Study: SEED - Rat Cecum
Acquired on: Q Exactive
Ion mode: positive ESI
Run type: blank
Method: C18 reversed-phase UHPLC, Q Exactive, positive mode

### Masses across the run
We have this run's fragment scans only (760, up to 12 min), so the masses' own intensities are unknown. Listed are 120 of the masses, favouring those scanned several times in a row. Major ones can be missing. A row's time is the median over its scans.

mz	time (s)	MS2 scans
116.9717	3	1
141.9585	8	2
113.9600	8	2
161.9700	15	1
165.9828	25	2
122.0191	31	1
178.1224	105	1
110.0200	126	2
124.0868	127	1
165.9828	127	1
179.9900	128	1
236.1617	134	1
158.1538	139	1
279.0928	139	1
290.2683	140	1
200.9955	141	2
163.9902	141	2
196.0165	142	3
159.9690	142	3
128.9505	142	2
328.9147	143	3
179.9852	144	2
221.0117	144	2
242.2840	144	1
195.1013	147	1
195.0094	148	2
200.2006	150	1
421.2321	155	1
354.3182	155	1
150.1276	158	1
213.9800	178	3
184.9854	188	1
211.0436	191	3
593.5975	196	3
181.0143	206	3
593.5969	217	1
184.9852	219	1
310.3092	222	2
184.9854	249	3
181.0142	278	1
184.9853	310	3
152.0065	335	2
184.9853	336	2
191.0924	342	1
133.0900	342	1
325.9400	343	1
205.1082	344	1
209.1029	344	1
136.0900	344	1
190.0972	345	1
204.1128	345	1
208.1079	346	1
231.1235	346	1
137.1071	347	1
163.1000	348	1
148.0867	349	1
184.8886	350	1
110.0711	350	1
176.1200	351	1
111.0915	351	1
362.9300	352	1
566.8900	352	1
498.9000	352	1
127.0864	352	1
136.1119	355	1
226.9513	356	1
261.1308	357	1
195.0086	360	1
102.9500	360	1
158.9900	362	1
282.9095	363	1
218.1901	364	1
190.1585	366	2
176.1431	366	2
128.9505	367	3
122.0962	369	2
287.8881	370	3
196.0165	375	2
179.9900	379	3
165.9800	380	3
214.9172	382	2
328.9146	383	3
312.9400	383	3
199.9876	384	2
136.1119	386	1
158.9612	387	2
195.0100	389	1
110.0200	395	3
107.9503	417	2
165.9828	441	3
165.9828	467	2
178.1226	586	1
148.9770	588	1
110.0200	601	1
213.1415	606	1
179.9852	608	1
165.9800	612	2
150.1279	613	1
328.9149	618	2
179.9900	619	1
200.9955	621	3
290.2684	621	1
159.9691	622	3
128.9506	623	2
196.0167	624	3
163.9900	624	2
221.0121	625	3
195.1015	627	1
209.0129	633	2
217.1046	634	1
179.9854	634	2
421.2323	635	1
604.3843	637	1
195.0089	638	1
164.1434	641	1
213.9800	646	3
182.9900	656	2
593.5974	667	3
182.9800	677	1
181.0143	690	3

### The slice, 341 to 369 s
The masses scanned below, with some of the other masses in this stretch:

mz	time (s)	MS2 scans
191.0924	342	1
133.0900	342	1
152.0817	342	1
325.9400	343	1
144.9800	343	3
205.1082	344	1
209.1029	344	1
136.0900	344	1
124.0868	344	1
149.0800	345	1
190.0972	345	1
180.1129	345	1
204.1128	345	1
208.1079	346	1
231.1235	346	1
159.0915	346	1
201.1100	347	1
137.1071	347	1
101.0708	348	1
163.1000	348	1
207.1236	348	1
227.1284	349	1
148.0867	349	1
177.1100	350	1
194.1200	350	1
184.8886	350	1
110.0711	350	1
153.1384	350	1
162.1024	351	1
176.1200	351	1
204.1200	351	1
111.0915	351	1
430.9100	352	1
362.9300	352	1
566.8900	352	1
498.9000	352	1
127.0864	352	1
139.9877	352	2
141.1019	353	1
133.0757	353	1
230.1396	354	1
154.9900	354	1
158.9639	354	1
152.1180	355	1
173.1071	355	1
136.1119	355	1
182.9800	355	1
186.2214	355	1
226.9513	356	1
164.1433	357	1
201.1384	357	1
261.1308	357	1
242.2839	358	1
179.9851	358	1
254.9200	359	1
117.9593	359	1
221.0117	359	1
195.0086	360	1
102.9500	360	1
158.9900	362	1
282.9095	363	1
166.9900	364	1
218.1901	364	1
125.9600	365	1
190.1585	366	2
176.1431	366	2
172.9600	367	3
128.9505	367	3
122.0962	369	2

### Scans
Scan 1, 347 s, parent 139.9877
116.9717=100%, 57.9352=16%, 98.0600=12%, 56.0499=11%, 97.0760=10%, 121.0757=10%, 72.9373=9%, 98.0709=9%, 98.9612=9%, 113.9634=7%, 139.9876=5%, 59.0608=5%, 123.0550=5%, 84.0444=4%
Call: Likely inorganic or metal-containing ion. A better scan would help confirm this.

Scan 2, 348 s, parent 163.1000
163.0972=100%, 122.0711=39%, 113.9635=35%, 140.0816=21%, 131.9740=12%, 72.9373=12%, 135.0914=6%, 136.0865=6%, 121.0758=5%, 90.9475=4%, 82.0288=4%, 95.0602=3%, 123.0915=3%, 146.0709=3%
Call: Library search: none. No formula scored well.

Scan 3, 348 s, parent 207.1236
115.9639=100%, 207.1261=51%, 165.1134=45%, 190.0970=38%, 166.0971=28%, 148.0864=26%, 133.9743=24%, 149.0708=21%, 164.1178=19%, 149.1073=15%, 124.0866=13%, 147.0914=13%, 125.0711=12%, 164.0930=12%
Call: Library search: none. No formula scored well. Mass differences fit NH3 to 190.0970, C2H2O to 165.1134, HNCO to 164.1178.

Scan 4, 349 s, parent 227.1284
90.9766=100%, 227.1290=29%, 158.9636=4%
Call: Ion formula probably C13H15N4+. This ion alone may not settle the call. Some main peaks are unassigned, so the spectrum may be mixed.

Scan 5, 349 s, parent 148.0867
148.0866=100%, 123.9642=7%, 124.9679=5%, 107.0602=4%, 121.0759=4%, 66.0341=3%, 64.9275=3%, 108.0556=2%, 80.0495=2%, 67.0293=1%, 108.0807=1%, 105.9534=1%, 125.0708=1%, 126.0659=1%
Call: Composition C8H10N3+; not identified further.
Peak assignments: 66.0341 = C4H4N+ | 67.0293 = C3H3N2+ | 80.0495 = C5H6N+ | 107.0602 = C6H7N2+ | 108.0556 = C5H6N3+ | 108.0807 = C7H10N+ | 121.0759 = C7H9N2+ | 148.0866 = precursor

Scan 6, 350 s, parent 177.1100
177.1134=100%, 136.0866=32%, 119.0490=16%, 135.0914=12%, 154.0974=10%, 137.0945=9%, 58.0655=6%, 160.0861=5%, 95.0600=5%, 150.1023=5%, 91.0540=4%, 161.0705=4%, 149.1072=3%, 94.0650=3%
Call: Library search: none. No formula scored well.

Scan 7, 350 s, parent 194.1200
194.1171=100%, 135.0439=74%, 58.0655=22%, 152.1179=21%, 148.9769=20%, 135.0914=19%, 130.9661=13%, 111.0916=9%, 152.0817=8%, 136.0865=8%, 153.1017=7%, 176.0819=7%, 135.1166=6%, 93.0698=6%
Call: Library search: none. No formula scored well.

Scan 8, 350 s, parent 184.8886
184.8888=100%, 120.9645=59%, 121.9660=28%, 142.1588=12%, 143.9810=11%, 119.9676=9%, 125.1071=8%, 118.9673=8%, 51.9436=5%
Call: Likely inorganic or metal-containing ion.

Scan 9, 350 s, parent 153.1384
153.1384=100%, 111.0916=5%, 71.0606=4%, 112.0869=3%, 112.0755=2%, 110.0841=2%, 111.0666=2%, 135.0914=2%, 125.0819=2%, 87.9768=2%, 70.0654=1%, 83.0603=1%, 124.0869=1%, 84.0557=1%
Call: Ion formula probably C9H17N2+.

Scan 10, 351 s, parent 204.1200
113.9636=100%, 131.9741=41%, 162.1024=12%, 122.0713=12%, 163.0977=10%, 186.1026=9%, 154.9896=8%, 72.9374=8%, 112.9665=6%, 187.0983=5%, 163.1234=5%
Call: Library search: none. No formula scored well.

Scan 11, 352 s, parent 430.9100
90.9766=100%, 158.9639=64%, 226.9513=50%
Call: Likely salt cluster ion.

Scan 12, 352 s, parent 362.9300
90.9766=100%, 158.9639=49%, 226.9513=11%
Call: Likely salt cluster ion.

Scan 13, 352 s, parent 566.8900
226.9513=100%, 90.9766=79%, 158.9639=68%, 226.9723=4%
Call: Likely salt cluster ion.

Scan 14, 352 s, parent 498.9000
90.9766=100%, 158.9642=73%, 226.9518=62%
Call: Likely salt cluster ion.

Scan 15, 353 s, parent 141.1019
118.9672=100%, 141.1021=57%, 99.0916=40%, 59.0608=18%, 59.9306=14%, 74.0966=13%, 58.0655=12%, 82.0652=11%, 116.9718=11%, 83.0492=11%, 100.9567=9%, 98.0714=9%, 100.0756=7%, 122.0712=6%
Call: Composition C7H13N2O+; not identified further. A better scan would help confirm this.

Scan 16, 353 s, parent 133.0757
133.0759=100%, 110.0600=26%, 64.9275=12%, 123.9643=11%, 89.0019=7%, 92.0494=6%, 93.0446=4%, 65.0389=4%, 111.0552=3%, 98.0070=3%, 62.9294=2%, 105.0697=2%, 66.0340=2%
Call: Ion formula probably C8H9N2+. This ion alone may not settle the call.

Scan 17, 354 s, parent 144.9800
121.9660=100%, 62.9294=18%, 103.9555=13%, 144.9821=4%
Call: Likely inorganic or metal-containing ion. A better scan would help confirm this.

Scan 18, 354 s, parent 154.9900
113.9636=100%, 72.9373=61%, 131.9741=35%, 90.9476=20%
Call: Likely inorganic or metal-containing ion.

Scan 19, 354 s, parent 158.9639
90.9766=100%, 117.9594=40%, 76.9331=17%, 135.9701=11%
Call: Likely salt cluster ion.

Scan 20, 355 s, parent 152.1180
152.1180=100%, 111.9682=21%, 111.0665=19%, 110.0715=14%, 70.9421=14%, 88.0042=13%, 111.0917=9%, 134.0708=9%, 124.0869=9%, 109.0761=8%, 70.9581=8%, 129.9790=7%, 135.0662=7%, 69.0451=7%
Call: Ion formula probably C8H14N3+.

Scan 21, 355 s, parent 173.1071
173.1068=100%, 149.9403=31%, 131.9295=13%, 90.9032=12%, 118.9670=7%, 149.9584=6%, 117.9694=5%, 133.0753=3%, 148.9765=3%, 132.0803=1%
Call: Likely inorganic or metal-containing ion.

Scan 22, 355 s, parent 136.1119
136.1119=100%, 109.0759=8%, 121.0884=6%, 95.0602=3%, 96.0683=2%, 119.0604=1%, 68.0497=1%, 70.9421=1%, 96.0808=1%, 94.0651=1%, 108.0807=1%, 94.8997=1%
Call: Composition C9H14N+; not identified further.

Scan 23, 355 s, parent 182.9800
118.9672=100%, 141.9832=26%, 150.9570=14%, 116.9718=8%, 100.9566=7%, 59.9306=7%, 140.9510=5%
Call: Likely inorganic or metal-containing ion.

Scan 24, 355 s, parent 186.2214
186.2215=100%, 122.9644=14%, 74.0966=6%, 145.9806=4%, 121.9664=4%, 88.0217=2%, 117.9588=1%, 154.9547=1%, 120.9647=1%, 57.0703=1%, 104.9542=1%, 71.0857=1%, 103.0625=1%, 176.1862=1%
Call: Ion formula probably C12H28N+.

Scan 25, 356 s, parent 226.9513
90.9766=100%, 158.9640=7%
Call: Likely salt cluster ion.

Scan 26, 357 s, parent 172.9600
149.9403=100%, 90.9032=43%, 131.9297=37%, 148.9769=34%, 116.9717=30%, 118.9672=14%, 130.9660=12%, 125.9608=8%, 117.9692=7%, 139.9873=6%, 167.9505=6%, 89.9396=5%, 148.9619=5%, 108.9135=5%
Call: Likely inorganic or metal-containing ion.

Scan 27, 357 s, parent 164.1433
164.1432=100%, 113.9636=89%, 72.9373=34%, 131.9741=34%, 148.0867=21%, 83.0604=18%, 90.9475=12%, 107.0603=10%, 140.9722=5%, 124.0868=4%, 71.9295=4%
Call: Likely inorganic or metal-containing ion. A better scan would help confirm this.

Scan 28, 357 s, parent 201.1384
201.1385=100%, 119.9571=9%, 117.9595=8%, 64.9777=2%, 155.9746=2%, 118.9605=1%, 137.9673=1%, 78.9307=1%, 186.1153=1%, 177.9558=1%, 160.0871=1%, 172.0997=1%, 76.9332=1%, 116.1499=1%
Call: Likely inorganic or metal-containing ion.

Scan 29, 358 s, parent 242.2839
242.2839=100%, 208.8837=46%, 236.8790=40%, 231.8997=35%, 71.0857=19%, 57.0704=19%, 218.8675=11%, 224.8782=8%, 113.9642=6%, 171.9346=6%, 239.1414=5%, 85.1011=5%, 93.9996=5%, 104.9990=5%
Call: Composition C16H36N+; not identified further.

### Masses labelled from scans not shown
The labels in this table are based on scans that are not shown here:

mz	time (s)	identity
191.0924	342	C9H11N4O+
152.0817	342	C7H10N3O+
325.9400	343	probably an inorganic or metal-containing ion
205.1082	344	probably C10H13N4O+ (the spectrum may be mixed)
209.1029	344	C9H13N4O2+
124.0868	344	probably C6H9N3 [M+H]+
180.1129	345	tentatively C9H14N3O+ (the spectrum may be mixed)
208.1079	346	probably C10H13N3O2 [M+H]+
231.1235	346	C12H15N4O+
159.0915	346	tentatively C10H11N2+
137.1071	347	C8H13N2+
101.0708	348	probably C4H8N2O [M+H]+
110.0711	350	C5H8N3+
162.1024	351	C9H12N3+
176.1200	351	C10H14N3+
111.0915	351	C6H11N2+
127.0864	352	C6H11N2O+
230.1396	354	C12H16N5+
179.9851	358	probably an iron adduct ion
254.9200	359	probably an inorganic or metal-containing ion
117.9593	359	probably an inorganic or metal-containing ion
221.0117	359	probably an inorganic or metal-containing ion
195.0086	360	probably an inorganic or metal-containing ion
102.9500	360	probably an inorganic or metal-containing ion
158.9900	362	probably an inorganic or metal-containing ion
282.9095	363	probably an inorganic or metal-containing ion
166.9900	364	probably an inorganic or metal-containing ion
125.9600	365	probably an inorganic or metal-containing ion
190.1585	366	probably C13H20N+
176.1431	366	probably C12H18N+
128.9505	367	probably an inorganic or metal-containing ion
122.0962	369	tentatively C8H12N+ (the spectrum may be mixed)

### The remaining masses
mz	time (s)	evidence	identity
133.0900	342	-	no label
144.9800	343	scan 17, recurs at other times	probably an inorganic or metal-containing ion (perhaps background, or a peak's tail)
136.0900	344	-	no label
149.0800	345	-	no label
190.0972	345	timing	probably [M+H-H2O]+ of the molecule that gives 208.1079 (C10H13N3O2)
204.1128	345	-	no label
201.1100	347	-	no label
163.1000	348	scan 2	no label
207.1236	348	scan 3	no label
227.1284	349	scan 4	tentatively C13H15N4+ (the spectrum may be mixed)
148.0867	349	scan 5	C8H10N3+
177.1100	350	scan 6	no label
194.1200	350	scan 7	no label
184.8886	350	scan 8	probably an inorganic or metal-containing ion
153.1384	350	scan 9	tentatively C9H17N2+
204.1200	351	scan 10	no label
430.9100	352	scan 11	probably a salt cluster ion
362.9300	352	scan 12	probably a salt cluster ion
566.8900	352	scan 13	probably a salt cluster ion
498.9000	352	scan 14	probably a salt cluster ion
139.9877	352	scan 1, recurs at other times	probably an inorganic or metal-containing ion (perhaps background, or a peak's tail)
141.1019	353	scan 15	probably C7H13N2O+
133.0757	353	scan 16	tentatively C8H9N2+
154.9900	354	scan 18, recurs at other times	probably an inorganic or metal-containing ion (perhaps background, or a peak's tail)
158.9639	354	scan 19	probably a salt cluster ion
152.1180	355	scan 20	tentatively C8H14N3+
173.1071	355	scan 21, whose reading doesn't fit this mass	no label
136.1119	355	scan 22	probably C9H14N+
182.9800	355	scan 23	probably an inorganic or metal-containing ion
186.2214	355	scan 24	tentatively C12H28N+
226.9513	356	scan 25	probably a salt cluster ion
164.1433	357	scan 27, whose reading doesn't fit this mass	no label
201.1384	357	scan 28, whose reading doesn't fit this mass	no label
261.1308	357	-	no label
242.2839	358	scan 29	probably C16H36N+
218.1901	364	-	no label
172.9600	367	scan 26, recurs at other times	probably an inorganic or metal-containing ion (perhaps background, or a peak's tail)

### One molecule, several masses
- At 346 s, 2 masses probably come from one molecule, C10H13N3O2: 208.1079 [M+H]+ and 190.0972 [M+H-H2O]+.